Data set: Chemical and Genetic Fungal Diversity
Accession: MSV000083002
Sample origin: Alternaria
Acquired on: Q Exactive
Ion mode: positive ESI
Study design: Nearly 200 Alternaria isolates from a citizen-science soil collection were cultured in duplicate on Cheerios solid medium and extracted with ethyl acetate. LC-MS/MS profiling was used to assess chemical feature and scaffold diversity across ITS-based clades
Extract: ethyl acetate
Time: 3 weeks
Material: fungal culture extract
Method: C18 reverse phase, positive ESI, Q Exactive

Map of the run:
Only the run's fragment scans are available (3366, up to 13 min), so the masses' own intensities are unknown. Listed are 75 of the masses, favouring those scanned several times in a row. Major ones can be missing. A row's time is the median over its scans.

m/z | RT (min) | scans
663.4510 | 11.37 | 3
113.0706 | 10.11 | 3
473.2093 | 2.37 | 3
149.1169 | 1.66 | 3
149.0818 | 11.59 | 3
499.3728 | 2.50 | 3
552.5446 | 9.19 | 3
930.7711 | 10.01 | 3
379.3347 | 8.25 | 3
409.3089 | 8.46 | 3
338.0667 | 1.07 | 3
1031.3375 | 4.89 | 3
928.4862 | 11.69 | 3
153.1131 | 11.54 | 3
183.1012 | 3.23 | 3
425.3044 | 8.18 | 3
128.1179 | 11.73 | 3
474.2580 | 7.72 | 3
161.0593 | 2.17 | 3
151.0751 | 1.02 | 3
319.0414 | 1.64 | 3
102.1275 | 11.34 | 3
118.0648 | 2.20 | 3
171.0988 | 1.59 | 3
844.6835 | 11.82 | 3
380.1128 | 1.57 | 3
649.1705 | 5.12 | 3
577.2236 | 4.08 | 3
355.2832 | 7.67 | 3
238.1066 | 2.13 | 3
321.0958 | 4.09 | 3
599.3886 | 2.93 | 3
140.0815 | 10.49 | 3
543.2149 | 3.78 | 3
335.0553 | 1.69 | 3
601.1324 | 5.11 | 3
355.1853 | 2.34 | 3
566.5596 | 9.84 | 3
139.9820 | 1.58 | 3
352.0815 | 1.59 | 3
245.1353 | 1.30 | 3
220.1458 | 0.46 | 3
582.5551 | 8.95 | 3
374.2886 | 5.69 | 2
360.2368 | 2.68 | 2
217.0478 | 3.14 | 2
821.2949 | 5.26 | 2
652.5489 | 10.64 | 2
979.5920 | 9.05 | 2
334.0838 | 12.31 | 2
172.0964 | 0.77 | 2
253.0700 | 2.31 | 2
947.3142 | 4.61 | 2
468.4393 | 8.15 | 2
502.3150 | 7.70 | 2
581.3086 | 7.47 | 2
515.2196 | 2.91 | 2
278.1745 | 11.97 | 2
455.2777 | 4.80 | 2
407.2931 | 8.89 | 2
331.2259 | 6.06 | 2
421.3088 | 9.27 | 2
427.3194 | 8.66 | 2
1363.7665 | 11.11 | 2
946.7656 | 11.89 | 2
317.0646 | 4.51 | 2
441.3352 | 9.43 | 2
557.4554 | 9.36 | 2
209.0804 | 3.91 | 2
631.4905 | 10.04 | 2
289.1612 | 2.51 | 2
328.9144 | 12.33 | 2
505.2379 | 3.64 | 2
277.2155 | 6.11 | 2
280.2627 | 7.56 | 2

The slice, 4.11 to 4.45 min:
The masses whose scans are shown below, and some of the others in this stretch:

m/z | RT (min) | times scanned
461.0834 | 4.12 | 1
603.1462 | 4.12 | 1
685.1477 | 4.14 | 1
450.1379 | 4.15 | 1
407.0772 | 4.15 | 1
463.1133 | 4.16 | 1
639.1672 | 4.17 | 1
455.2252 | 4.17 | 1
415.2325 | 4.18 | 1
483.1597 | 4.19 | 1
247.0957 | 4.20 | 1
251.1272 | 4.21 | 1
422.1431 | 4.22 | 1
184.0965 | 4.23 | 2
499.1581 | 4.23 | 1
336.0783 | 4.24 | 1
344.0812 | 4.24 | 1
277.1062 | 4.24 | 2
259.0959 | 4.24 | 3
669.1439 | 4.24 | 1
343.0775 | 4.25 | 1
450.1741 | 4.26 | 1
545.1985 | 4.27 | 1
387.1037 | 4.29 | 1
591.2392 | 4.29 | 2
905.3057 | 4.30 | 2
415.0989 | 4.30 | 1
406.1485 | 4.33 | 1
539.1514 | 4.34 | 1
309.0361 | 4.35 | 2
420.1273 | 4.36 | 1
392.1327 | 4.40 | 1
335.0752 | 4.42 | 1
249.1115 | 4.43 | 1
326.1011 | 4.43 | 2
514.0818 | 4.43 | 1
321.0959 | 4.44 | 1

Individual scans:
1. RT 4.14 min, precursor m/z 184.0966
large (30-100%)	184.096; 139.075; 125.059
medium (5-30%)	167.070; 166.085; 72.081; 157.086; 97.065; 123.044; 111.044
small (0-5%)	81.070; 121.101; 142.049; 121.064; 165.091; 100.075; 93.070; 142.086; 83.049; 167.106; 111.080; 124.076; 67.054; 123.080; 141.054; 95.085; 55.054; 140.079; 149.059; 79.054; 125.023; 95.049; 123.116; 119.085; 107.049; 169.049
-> C9H14NO3+; most likely C9H13NO3 as [M+H]+. No structure assigned.
Chance of each structure for C9H13NO3 [M+H]+:
  3-Aipta, CC(=O)C1=C(O)C(C(C)C)NC1=O, p=0.15
  something else, p=0.85
Peak formulas, by exact mass:
  55.054 C4H7+
  67.054 C5H7+
  72.081 C4H10N+
  81.070 C6H9+
  83.049 C5H7O+
  93.070 C7H9+
  95.085 C7H11+
  97.065 C6H9O+
  100.075 C5H10NO+
  111.044 C6H7O2+
  111.080 C7H11O+
  121.064 C8H9O+
  123.044 C7H7O2+
  123.080 C8H11O+
  124.076 C7H10NO+
  125.059 C7H9O2+
  139.075 C8H11O2+
  141.054 C7H9O3+
  142.049 C6H8NO3+
  142.086 C7H12NO2+
  157.086 C8H13O3+
  166.085 C9H12NO2+
  167.070 C9H11O3+
  184.096 precursor

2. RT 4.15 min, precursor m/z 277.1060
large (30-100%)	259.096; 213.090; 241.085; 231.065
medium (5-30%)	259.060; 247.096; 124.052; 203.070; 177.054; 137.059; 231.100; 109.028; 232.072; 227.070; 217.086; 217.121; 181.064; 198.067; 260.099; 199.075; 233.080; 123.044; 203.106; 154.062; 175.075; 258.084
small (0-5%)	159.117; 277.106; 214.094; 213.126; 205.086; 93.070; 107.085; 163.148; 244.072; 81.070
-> C15H17O5+; most likely C15H16O5 as [M+H]+. No structure assigned.
Chance of each structure for C15H16O5 [M+H]+:
  Betaethrin B, COc1cc(O)c(Oc2cc(C)cc(O)c2)c(CO)c1, p=0.15
  something else, p=0.85
Peak formulas, by exact mass:
  93.070 C7H9+
  107.085 C8H11+
  109.028 C6H5O2+
  123.044 C7H7O2+
  124.052 C7H8O2+•
  137.059 C8H9O2+
  159.117 C12H15+
  175.075 C11H11O2+
  177.054 C10H9O3+
  181.064 C13H9O+
  199.075 C13H11O2+
  203.070 C12H11O3+
  203.106 C13H15O2+
  205.086 C12H13O3+
  213.090 C14H13O2+
  217.086 C13H13O3+
  227.070 C14H11O3+
  231.065 C13H11O4+
  231.100 C14H15O3+
  232.072 C13H12O4+•
  233.080 C13H13O4+
  241.085 C15H13O3+
  247.096 C14H15O4+
  259.096 C15H15O4+
  277.106 precursor

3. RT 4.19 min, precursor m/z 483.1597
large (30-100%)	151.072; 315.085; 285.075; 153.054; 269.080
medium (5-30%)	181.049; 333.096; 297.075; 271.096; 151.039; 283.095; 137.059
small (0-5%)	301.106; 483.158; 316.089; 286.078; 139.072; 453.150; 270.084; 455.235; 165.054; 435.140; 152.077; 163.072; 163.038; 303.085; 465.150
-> By mass alone: 153.054 C8H9O3+, 137.059 C8H9O2+. No formula scored well. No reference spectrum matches.

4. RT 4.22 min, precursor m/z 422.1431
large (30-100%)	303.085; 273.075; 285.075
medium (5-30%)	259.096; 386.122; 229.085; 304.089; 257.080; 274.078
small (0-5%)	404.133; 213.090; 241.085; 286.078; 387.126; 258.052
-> C20H24NO9+; most likely C20H23NO9 as [M+H]+. No structure assigned.
Chance of each structure for C20H23NO9 [M+H]+:
  COc1cc(O)c(Oc2cc(C)cc(O)c2C(=O)NC(C(=O)O)C(C)O)c(CO)c1 (in silico), p=0.12
  something else, p=0.88
Peak formulas, by exact mass:
  229.085 C14H13O3+
  257.080 C15H13O4+
  259.096 C15H15O4+
  273.075 C15H13O5+
  285.075 C16H13O5+
  303.085 C16H15O6+
  386.122 C20H20NO7+
  404.133 C20H22NO8+

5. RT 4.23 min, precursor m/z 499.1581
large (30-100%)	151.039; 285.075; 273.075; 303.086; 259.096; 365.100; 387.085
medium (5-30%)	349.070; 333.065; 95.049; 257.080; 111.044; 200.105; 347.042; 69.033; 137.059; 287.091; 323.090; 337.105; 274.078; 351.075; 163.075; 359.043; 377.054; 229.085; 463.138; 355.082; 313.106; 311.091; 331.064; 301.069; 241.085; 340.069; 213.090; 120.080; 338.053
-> C26H27O10+; most likely C26H26O10 as [M+H]+. No structure assigned.
Peak formulas, by exact mass:
  69.033 C4H5O+
  95.049 C6H7O+
  111.044 C6H7O2+
  137.059 C8H9O2+
  151.039 C8H7O3+
  163.075 C10H11O2+
  213.090 C14H13O2+
  229.085 C14H13O3+
  241.085 C15H13O3+
  257.080 C15H13O4+
  259.096 C15H15O4+
  273.075 C15H13O5+
  285.075 C16H13O5+
  287.091 C16H15O5+
  301.069 C16H13O6+
  303.086 C16H15O6+
  311.091 C18H15O5+
  313.106 C18H17O5+
  323.090 C19H15O5+
  331.064 C13H15O10+
  337.105 C20H17O5+
  349.070 C20H13O6+
  365.100 C21H17O6+
  387.085 C23H15O6+
  463.138 C26H23O8+

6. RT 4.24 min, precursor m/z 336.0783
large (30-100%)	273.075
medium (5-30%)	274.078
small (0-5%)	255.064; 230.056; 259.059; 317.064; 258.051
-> [M+H]+ of C16H14O8; a weak lead is COc1cc(O)cc(C(=O)O)c1Oc1cc(C)cc(O)c1C(=O)O or something close to it. What was isolated is the M+1 isotope of that ion.

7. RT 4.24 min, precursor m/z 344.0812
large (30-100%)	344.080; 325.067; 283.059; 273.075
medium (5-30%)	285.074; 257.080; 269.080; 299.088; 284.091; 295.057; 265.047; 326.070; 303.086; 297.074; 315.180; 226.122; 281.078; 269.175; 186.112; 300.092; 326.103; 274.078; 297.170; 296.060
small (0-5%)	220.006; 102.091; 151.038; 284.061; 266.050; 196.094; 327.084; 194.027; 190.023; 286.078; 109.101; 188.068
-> By mass alone: 109.101 C8H13+, 102.091 C5H12NO+. No formula scored well. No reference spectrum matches.

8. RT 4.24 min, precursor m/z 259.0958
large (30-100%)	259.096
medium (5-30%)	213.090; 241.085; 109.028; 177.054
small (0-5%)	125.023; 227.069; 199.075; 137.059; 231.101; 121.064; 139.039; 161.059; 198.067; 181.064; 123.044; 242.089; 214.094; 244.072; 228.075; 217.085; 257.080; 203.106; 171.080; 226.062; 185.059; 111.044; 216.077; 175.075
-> Composition C15H15O4+; not identified further. Possibly formed in the source.
Peak formulas, by exact mass:
  109.028 C6H5O2+
  121.064 C8H9O+
  123.044 C7H7O2+
  125.023 C6H5O3+
  137.059 C8H9O2+
  139.039 C7H7O3+
  161.059 C10H9O2+
  171.080 C12H11O+
  177.054 C10H9O3+
  181.064 C13H9O+
  185.059 C12H9O2+
  198.067 C13H10O2+•
  199.075 C13H11O2+
  203.106 C13H15O2+
  213.090 C14H13O2+
  217.085 C13H13O3+
  227.069 C14H11O3+
  231.101 C14H15O3+
  241.085 C15H13O3+
  259.096 precursor

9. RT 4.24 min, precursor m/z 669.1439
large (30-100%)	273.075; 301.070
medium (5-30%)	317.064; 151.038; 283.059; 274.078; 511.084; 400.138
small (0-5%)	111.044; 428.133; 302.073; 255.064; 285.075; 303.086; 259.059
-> Best ion formula, uncertain: C32H29O16+.
Chance of each structure for C16H14O8 [2M+H]+:
  Barceloneic acid B, COc1cc(O)c(Oc2cc(C)cc(O)c2C(=O)O)c(C(=O)O)c1, p=0.18
  COc1cc(O)cc(C(=O)O)c1Oc1cc(C)cc(O)c1C(=O)O, p=0.15
  something else, p=0.67
Peak formulas, by exact mass:
  111.044 C6H7O2+
  151.038 C8H7O3+
  273.075 C15H13O5+
  283.059 C16H11O5+
  301.070 C16H13O6+
  317.064 C16H13O7+
  511.084 C25H19O12+

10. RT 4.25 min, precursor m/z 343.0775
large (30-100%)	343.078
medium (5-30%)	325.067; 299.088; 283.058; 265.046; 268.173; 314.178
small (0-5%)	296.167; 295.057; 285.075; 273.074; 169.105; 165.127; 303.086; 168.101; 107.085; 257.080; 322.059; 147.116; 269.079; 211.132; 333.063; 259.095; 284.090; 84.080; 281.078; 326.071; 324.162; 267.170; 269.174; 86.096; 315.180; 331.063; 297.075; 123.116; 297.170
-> Mass differences fit H2O to 325.067, CO2 to 299.088. By mass alone: 123.116 C9H15+, 107.085 C8H11+, 86.096 C5H12N+, 84.080 C5H10N+. No formula scored well. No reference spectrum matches.

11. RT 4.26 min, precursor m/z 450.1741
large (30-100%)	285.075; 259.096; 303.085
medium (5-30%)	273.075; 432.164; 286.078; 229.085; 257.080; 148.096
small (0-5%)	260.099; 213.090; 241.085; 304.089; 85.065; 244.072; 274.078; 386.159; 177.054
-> C22H28NO9+; most likely C22H27NO9 as [M+H]+. No structure assigned.
Peak formulas, by exact mass:
  148.096 C6H14NO3+
  213.090 C14H13O2+
  229.085 C14H13O3+
  241.085 C15H13O3+
  257.080 C15H13O4+
  259.096 C15H15O4+
  273.075 C15H13O5+
  285.075 C16H13O5+
  303.085 C16H15O6+
  432.164 C22H26NO8+

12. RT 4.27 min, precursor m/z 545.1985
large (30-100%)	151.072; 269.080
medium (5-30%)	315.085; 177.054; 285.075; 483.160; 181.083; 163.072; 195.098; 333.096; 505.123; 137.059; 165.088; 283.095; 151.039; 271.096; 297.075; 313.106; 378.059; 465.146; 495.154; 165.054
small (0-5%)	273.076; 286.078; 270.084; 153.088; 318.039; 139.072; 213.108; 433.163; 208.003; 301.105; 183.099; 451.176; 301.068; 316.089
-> Best ion formula, uncertain: C28H33O11+. This scan alone may not settle the call. Much of the strong signal is not assigned to this ion.

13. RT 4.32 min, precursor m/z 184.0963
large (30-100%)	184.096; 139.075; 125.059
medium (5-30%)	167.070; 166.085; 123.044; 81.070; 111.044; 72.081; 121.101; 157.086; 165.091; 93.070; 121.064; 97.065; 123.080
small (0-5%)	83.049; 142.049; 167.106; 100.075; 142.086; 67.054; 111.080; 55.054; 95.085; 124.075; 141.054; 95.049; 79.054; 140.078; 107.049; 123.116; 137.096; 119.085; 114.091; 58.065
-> Composition C9H14NO3+; not identified further.
Peak formulas, by exact mass:
  55.054 C4H7+
  67.054 C5H7+
  72.081 C4H10N+
  79.054 C6H7+
  81.070 C6H9+
  83.049 C5H7O+
  93.070 C7H9+
  95.049 C6H7O+
  95.085 C7H11+
  97.065 C6H9O+
  100.075 C5H10NO+
  107.049 C7H7O+
  111.044 C6H7O2+
  111.080 C7H11O+
  121.064 C8H9O+
  123.044 C7H7O2+
  123.080 C8H11O+
  124.075 C7H10NO+
  125.059 C7H9O2+
  139.075 C8H11O2+
  141.054 C7H9O3+
  142.049 C6H8NO3+
  142.086 C7H12NO2+
  157.086 C8H13O3+
  166.085 C9H12NO2+
  167.070 C9H11O3+
  184.096 precursor

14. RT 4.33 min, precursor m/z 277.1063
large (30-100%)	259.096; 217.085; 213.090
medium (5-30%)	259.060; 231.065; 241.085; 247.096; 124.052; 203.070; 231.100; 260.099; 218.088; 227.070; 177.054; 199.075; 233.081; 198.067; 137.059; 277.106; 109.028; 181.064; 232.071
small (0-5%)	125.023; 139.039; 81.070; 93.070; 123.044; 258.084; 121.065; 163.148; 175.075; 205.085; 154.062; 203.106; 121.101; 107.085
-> C15H17O5+; most likely C15H16O5 as [M+H]+. No structure assigned.
Chance of each structure for C15H16O5 [M+H]+:
  Betaethrin B, COc1cc(O)c(Oc2cc(C)cc(O)c2)c(CO)c1, p=0.15
  something else, p=0.85
Peak formulas, by exact mass:
  81.070 C6H9+
  93.070 C7H9+
  109.028 C6H5O2+
  121.065 C8H9O+
  123.044 C7H7O2+
  124.052 C7H8O2+•
  125.023 C6H5O3+
  137.059 C8H9O2+
  139.039 C7H7O3+
  177.054 C10H9O3+
  181.064 C13H9O+
  199.075 C13H11O2+
  203.070 C12H11O3+
  213.090 C14H13O2+
  217.085 C13H13O3+
  227.070 C14H11O3+
  231.065 C13H11O4+
  231.100 C14H15O3+
  233.081 C13H13O4+
  241.085 C15H13O3+
  247.096 C14H15O4+
  259.096 C15H15O4+
  277.106 precursor

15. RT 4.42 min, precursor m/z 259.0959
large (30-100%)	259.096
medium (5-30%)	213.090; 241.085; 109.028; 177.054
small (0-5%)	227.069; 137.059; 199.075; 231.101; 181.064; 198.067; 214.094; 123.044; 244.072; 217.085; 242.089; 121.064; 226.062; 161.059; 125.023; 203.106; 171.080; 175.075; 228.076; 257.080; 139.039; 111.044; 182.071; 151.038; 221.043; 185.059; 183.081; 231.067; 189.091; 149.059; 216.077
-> Composition C15H15O4+; not identified further.
Peak formulas, by exact mass:
  109.028 C6H5O2+
  121.064 C8H9O+
  123.044 C7H7O2+
  125.023 C6H5O3+
  137.059 C8H9O2+
  161.059 C10H9O2+
  171.080 C12H11O+
  175.075 C11H11O2+
  177.054 C10H9O3+
  181.064 C13H9O+
  198.067 C13H10O2+•
  199.075 C13H11O2+
  203.106 C13H15O2+
  213.090 C14H13O2+
  217.085 C13H13O3+
  227.069 C14H11O3+
  231.101 C14H15O3+
  241.085 C15H13O3+
  259.096 precursor

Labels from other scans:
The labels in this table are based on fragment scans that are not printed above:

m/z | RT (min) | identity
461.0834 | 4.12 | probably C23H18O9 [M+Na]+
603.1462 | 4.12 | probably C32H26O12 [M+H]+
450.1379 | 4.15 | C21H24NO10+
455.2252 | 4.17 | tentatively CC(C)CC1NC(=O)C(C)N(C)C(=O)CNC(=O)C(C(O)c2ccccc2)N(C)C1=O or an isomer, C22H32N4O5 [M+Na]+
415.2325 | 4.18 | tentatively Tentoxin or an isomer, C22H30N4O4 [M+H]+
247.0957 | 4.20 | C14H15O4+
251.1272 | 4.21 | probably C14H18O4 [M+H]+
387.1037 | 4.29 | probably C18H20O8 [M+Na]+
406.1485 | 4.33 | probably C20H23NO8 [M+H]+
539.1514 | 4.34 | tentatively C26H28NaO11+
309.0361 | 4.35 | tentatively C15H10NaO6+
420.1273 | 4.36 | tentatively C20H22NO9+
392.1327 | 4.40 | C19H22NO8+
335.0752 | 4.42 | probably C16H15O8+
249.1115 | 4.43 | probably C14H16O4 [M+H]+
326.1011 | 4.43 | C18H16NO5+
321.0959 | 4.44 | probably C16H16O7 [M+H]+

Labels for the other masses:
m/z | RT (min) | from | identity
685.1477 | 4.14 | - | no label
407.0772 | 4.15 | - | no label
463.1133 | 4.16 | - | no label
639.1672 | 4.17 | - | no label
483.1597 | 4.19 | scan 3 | no label
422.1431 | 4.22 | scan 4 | probably C20H23NO9 [M+H]+
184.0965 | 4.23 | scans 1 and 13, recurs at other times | probably C9H13NO3 [M+H]+ (perhaps background, or a peak's tail)
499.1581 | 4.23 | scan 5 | probably C26H26O10 [M+H]+
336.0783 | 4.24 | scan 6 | perhaps an isotope peak of C16H15O8+
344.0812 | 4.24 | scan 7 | no label
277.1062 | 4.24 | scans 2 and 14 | probably C15H16O5 [M+H]+
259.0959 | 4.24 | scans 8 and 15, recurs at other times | C15H15O4+ (perhaps background, or a peak's tail)
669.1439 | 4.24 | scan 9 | tentatively C32H29O16+
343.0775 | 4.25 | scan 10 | no label
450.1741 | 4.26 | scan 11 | probably C22H27NO9 [M+H]+
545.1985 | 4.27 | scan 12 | tentatively C28H33O11+ (the spectrum may be mixed)
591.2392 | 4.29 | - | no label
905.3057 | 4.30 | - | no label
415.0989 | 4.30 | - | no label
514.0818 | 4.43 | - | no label